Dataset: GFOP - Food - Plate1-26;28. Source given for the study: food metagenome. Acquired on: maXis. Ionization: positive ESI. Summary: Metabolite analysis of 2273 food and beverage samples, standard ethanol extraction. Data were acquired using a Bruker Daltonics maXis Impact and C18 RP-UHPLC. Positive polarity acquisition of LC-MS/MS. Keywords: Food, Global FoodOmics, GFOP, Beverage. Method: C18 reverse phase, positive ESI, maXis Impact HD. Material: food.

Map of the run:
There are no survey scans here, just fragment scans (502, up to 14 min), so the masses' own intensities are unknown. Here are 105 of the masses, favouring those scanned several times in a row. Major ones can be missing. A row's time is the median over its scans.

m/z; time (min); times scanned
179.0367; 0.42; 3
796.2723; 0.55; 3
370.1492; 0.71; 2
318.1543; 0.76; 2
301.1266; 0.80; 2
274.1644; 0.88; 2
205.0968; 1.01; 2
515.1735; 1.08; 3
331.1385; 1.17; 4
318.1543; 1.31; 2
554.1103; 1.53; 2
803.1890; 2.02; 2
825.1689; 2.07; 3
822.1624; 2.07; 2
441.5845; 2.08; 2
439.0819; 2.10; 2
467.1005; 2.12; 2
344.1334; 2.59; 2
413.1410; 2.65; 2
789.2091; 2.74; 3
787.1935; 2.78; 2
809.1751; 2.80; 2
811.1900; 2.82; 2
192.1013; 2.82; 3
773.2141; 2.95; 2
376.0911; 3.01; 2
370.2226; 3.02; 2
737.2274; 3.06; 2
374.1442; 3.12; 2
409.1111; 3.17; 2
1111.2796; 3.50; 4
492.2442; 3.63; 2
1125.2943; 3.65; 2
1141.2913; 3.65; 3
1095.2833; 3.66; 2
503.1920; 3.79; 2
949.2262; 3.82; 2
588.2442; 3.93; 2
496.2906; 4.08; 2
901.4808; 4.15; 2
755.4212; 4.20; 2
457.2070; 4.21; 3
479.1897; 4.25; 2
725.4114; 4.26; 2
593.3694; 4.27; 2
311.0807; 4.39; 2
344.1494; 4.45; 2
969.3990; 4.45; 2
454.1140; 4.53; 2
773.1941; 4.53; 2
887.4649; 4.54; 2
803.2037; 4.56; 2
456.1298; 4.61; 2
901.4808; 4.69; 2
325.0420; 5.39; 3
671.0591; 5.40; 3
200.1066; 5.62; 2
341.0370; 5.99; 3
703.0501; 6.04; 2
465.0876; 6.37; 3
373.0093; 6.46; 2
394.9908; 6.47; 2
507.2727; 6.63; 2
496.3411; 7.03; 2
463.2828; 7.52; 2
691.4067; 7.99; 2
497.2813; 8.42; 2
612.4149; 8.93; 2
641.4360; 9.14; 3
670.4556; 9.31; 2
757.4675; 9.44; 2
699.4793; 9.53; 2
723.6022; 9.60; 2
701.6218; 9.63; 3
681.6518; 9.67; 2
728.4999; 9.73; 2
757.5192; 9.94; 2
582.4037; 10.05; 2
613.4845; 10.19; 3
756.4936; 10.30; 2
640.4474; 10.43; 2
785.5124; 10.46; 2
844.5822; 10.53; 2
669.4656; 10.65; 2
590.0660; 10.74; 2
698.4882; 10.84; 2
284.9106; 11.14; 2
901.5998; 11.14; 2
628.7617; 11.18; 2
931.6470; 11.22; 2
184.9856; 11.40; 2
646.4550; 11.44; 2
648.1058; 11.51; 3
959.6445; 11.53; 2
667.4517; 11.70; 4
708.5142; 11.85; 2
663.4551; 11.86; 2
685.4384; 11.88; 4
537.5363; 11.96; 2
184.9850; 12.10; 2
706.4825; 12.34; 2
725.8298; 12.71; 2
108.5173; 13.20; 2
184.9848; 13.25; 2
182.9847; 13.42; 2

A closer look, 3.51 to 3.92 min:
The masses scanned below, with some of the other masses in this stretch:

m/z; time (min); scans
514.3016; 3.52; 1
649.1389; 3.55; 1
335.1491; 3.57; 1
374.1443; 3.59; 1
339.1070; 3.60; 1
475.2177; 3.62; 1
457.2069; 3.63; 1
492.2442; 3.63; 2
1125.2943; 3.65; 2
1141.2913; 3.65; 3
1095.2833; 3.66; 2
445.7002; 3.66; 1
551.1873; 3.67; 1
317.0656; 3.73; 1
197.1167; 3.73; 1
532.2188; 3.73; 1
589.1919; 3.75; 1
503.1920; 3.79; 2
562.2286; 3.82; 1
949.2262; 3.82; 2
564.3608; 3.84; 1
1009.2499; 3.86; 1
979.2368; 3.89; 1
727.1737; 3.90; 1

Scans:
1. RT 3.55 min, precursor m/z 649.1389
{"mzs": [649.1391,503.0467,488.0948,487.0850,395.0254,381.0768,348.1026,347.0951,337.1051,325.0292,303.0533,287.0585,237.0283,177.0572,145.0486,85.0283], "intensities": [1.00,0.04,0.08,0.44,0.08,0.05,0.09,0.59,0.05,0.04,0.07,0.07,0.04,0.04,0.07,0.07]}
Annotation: Tentative composition C27H30NaO17+. Another ion of the same compound would help confirm this.
Assigned peaks: 85.0283 C4H5O2+; 145.0486 C6H9O4+; 287.0585 C8H15O11+; 303.0533 C8H15O12+; 649.1391 C27H30NaO17+ precursor

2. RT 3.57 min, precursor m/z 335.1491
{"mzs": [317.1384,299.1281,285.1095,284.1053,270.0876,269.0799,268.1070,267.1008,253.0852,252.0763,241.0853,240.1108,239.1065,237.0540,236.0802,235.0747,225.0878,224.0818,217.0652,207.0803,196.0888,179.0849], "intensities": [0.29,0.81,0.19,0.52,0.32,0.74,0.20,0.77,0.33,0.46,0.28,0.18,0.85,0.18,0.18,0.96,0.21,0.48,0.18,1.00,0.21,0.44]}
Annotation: Ion C18H23O6+, likely [M+H]+ of C18H22O6; structure open.
Assigned peaks: 179.0849 C14H11+; 196.0888 C14H12O+•; 207.0803 C15H11O+; 217.0652 C16H9O+; 224.0818 C15H12O2+•; 235.0747 C16H11O2+; 237.0540 C15H9O3+; 239.1065 C16H15O2+; 241.0853 C15H13O3+; 252.0763 C16H12O3+•; 253.0852 C16H13O3+; 267.1008 C17H15O3+; 269.0799 C16H13O4+; 270.0876 C16H14O4+•; 284.1053 C17H16O4+•; 299.1281 C18H19O4+ (2 H2O lost); 317.1384 C18H21O5+ (H2O lost)
Candidates for C18H22O6 [M+H]+, with the chance of each: COc1cc(CCO)cc(-c2cc(CCO)cc(OC)c2O)c1O 31%; COc1cc(C(C)O)cc(-c2cc(C(C)O)cc(OC)c2O)c1O 9%; not listed 60%

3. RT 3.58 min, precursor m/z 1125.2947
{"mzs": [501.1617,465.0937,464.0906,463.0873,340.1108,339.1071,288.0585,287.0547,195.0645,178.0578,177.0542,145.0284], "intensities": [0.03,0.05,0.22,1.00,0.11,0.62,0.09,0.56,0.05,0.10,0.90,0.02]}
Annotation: Composition C49H57O30+; not identified further.
Assigned peaks: 177.0542 C10H9O3+; 195.0645 C10H11O4+; 287.0547 C15H11O6+; 339.1071 C16H19O8+; 463.0873 C21H19O12+

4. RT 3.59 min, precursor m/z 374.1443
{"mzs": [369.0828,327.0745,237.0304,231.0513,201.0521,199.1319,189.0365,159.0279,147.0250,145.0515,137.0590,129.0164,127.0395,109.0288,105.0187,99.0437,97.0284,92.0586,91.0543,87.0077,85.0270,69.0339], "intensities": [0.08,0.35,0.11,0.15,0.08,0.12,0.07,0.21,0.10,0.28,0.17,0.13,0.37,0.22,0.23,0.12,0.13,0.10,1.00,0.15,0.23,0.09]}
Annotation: Composition C16H24NO9+; not identified further.
Assigned peaks: 69.0339 C4H5O+; 87.0077 C3H3O3+; 91.0543 C7H7+; 97.0284 C5H5O2+; 99.0437 C5H7O2+; 105.0187 C3H5O4+; 109.0288 C6H5O2+; 127.0395 C6H7O3+; 137.0590 C8H9O2+; 159.0279 C6H7O5+; 199.1319 C11H19O3+

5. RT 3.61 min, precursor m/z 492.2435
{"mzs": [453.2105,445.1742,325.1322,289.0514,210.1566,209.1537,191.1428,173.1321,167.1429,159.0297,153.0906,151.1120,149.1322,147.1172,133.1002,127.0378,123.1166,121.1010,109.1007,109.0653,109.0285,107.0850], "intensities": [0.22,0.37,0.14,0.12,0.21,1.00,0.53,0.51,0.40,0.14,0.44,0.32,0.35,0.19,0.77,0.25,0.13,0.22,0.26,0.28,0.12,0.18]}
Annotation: Ion C22H38NO11+, likely [M+NH4]+ of C22H34O11; structure open.
Assigned peaks: 107.0850 C8H11+; 109.0285 C6H5O2+; 109.0653 C7H9O+; 109.1007 C8H13+; 121.1010 C9H13+; 123.1166 C9H15+; 127.0378 C6H7O3+; 133.1002 C10H13+; 147.1172 C11H15+; 149.1322 C11H17+; 151.1120 C10H15O+; 153.0906 C9H13O2+; 167.1429 C11H19O+; 173.1321 C13H17+; 191.1428 C13H19O+; 209.1537 C13H21O2+

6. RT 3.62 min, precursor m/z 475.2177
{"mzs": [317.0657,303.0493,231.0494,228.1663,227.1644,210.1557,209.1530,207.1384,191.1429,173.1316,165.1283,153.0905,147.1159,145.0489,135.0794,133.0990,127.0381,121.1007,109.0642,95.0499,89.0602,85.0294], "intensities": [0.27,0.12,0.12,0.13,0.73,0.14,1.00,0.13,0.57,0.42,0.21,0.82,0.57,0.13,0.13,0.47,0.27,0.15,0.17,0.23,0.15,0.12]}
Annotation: Comes out with scan 5, and the two masses fit one molecule, C22H34O11, as [M+NH4]+ there and [M+H]+ here. That would make the ion C22H35O11+.
Assigned peaks: 89.0602 C4H9O2+; 95.0499 C6H7O+; 109.0642 C7H9O+; 121.1007 C9H13+; 127.0381 C6H7O3+; 135.0794 C9H11O+; 145.0489 C6H9O4+; 147.1159 C11H15+; 153.0905 C9H13O2+; 173.1316 C13H17+; 191.1429 C13H19O+; 207.1384 C13H19O2+; 209.1530 C13H21O2+; 227.1644 C13H23O3+; 231.0494 C9H11O7+

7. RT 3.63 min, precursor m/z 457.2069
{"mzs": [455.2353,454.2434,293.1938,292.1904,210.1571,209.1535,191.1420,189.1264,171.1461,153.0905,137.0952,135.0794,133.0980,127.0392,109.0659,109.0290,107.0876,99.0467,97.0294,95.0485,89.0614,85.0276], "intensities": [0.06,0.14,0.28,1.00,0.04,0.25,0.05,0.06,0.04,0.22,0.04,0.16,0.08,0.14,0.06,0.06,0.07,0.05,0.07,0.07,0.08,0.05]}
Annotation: Tentative composition C22H33O10+.

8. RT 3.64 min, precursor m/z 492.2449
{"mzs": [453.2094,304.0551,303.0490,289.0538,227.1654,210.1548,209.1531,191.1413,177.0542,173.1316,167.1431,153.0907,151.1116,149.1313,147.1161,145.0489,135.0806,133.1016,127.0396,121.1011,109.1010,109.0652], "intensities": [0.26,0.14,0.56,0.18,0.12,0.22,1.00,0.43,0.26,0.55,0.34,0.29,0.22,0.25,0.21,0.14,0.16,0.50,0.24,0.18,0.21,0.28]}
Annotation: Ion C22H38NO11+, likely [M+NH4]+ of C22H34O11; structure open.
Assigned peaks: 109.0652 C7H9O+; 109.1010 C8H13+; 121.1011 C9H13+; 127.0396 C6H7O3+; 133.1016 C10H13+; 135.0806 C9H11O+; 145.0489 C6H9O4+; 147.1161 C11H15+; 149.1313 C11H17+; 151.1116 C10H15O+; 153.0907 C9H13O2+; 167.1431 C11H19O+; 173.1316 C13H17+; 177.0542 C10H9O3+; 209.1531 C13H21O2+; 227.1654 C16H21N+•; 289.0538 C11H13O9+

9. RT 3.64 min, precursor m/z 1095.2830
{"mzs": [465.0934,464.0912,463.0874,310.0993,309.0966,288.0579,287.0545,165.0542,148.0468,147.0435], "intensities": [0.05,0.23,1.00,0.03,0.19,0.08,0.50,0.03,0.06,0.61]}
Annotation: Composition C48H55O29+; not identified further. Likely class: Flavonoids.
Assigned peaks: 147.0435 C9H7O2+; 287.0545 C15H11O6+; 309.0966 C15H17O7+; 463.0874 C21H19O12+

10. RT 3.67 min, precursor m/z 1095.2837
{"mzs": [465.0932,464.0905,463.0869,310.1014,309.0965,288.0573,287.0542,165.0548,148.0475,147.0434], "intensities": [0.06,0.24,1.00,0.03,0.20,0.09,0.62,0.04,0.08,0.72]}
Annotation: Composition C48H55O29+; not identified further.
Assigned peaks: 147.0434 C9H7O2+; 165.0548 C9H9O3+; 287.0542 C15H11O6+; 309.0965 C15H17O7+; 463.0869 C21H19O12+

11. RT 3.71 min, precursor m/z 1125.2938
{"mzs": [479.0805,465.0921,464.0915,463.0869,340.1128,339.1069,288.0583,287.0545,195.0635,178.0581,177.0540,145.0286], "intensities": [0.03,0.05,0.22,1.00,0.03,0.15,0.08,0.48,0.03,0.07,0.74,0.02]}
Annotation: Composition C49H57O30+; not identified further.
Assigned peaks: 177.0540 C10H9O3+; 287.0545 C15H11O6+; 339.1069 C16H19O8+; 463.0869 C21H19O12+

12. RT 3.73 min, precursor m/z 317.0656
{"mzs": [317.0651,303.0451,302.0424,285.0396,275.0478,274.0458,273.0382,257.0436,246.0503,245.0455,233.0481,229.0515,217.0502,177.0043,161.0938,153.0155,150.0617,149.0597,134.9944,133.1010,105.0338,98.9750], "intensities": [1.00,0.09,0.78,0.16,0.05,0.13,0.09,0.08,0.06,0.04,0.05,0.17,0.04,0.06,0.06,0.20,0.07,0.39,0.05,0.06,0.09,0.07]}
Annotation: Level 3: C16H12O7 | [M+H]+ | Isorhamnetin or isomer | COc1cc(-c2oc3cc(O)cc(O)c3c(=O)c2O)ccc1O Could also be Tamarixetin (COc1ccc(-c2oc3cc(O)cc(O)c3c(=O)c2O)cc1O).
Assigned peaks: 245.0455 C13H9O5+ (C3H4O2 lost); 257.0436 C14H9O5+ (C2H4O2 lost); 273.0382 C14H9O6+ (C2H4O lost); 274.0458 C14H10O6+•; 285.0396 C15H9O6+ (CH4O lost); 302.0424 C15H10O7+•; 317.0651 C16H13O7+ precursor

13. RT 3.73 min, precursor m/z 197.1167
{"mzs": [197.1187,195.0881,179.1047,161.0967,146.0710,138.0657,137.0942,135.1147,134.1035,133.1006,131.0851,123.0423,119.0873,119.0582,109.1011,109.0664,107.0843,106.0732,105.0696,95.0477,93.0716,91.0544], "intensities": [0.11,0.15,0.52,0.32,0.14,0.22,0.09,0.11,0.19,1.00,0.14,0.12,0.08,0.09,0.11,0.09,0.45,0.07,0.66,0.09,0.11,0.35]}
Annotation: Tentatively Loliolide, CC1(C)CC(O)CC2(C)OC(=O)C=C12 (C11H16O3, [M+H]+). This scan alone may not settle the call.
Assigned peaks: 91.0544 C7H7+; 105.0696 C8H9+ (C3H8O3 lost); 107.0843 C8H11+ (C3H6O3 lost); 109.1011 C8H13+ (C3H4O3 lost); 131.0851 C10H11+; 133.1006 C10H13+ (CH2O2 + H2O lost); 161.0967 C11H13O+ (2 H2O lost); 197.1187 C11H17O3+ precursor
Candidates for C11H16O3 [M+H]+, with the chance of each: Loliolide, CC1(C)CC(O)CC2(C)OC(=O)C=C12 61%; CC1(C)CC2=CC(=O)OC2C(C)(O)C1 5%; not listed 34%

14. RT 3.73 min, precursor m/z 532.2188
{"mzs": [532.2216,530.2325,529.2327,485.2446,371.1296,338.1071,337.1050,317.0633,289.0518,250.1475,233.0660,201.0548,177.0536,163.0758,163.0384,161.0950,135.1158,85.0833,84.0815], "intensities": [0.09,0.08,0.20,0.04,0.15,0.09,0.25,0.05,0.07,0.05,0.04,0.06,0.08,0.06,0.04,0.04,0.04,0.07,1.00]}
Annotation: Tentative composition C27H34NO10+. This scan alone may not settle the call.
Assigned peaks: 84.0815 C5H10N+; 135.1158 C10H15+; 161.0950 C11H13O+; 163.0384 C9H7O3+; 163.0758 C10H11O2+; 177.0536 C10H9O3+; 201.0548 C12H9O3+; 317.0633 C16H13O7+; 337.1050 C20H17O5+; 532.2216 C27H34NO10+ precursor

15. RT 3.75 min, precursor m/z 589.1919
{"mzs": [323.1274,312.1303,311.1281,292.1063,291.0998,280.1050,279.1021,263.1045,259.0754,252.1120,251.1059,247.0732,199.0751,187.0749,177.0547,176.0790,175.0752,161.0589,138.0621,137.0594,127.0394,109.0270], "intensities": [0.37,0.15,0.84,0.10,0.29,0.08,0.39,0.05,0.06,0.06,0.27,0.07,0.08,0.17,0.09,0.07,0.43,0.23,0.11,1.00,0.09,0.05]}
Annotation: Composition C29H33O13+; not identified further.
Assigned peaks: 127.0394 C6H7O3+; 137.0594 C8H9O2+; 161.0589 C10H9O2+; 175.0752 C11H11O2+; 177.0547 C10H9O3+; 187.0749 C12H11O2+; 199.0751 C13H11O2+; 247.0732 C17H11O2+; 251.1059 C17H15O2+; 259.0754 C18H11O2+; 263.1045 C18H15O2+; 279.1021 C18H15O3+; 291.0998 C19H15O3+; 311.1281 C19H19O4+; 323.1274 C20H19O4+

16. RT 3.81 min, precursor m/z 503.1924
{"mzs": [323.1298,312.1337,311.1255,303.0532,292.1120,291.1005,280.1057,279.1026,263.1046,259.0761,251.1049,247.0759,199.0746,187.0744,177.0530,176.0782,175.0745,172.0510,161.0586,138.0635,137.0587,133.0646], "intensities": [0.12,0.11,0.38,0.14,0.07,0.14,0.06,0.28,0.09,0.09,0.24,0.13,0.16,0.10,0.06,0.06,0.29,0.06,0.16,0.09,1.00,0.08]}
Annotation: Composition C26H31O10+; not identified further.
Assigned peaks: 133.0646 C9H9O+; 137.0587 C8H9O2+; 161.0586 C10H9O2+; 175.0745 C11H11O2+; 187.0744 C12H11O2+; 199.0746 C13H11O2+; 247.0759 C17H11O2+; 251.1049 C17H15O2+; 259.0761 C18H11O2+; 263.1046 C18H15O2+; 279.1026 C18H15O3+; 291.1005 C19H15O3+; 311.1255 C19H19O4+; 312.1337 C19H20O4+•

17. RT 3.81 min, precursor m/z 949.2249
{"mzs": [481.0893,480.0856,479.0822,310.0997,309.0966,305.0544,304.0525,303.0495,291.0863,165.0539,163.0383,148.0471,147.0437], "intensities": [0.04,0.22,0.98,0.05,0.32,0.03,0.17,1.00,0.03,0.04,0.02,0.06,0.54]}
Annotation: Composition C42H45O25+; not identified further.
Assigned peaks: 147.0437 C9H7O2+; 165.0539 C9H9O3+; 303.0495 C15H11O7+; 309.0966 C15H17O7+

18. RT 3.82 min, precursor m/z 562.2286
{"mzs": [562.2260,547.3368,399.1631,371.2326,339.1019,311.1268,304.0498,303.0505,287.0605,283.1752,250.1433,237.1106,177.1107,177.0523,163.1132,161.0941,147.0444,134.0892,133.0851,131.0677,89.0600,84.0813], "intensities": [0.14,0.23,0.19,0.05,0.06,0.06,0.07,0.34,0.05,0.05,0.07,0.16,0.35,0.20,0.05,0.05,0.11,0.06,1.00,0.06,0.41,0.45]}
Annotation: By mass alone: 89.0600 C4H9O2+, 84.0813 C5H10N+. Often a marker: 89.0600 (polyethylene glycol unit), 84.0813 (lysine or pipecolate immonium); isomers are possible.

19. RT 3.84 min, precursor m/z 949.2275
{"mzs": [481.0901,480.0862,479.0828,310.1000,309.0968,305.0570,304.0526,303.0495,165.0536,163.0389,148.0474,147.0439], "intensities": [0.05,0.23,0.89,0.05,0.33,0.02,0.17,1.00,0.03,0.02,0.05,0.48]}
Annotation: Composition C42H45O25+; not identified further.
Assigned peaks: 147.0439 C9H7O2+; 303.0495 C15H11O7+; 309.0968 C15H17O7+

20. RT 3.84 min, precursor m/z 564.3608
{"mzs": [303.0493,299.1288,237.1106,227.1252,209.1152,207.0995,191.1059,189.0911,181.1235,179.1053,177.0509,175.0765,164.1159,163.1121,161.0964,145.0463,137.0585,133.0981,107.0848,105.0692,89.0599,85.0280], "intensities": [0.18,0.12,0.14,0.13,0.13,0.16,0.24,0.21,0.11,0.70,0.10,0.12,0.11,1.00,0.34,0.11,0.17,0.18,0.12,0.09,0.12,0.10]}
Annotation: Tentatively dodecaethylene glycol, OCCOCCOCCOCCOCCOCCOCCOCCOCCOCCOCCOCCO (C24H50O13, [M+NH4]+). This scan alone may not settle the call.
Assigned peaks: 85.0280 C4H5O2+; 89.0599 C4H9O2+; 105.0692 C8H9+; 107.0848 C8H11+; 137.0585 C8H9O2+; 161.0964 C11H13O+; 163.1121 C11H15O+; 179.1053 C11H15O2+; 189.0911 C12H13O2+; 191.1059 C12H15O2+; 237.1106 C13H17O4+; 299.1288 C18H19O4+
Candidates for C24H50O13 [M+NH4]+, with the chance of each: dodecaethylene glycol, OCCOCCOCCOCCOCCOCCOCCOCCOCCOCCOCCOCCO 70%; not listed 30%

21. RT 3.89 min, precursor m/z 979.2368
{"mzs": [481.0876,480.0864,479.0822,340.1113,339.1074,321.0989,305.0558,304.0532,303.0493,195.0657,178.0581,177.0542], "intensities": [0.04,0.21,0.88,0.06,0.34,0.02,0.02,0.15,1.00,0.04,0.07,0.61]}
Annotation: Composition C43H47O26+; not identified further.
Assigned peaks: 177.0542 C10H9O3+; 303.0493 C15H11O7+; 339.1074 C16H19O8+

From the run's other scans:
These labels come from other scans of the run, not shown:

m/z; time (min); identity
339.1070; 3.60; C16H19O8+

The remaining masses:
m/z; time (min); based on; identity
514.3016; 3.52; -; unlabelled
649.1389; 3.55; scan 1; tentatively C27H30NaO17+
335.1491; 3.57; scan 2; probably C18H22O6 [M+H]+
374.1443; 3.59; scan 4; C16H24NO9+
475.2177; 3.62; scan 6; probably C22H34O11 [M+H]+
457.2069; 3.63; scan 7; tentatively C22H33O10+
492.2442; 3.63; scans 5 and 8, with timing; probably [M+NH4]+ of the molecule that gives 475.2177 (C22H34O11)
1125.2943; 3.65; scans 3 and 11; C49H57O30+
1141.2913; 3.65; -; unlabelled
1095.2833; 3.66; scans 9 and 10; C48H55O29+
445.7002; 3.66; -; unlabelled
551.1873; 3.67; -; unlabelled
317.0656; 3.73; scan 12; tentatively Isorhamnetin or an isomer, C16H12O7 [M+H]+
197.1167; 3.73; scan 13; tentatively Loliolide, C11H16O3 [M+H]+
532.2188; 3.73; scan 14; tentatively C27H34NO10+
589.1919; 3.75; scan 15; C29H33O13+
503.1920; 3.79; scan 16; C26H31O10+
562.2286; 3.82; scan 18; unlabelled
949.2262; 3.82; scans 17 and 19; C42H45O25+
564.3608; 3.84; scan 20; tentatively dodecaethylene glycol, C24H50O13 [M+NH4]+, usually a lab contaminant
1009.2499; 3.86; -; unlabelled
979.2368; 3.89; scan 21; C43H47O26+
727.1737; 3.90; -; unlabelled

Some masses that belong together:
- At 3.62 min, 2 masses probably come from one molecule, C22H34O11: 475.2177 [M+H]+ and 492.2442 [M+NH4]+.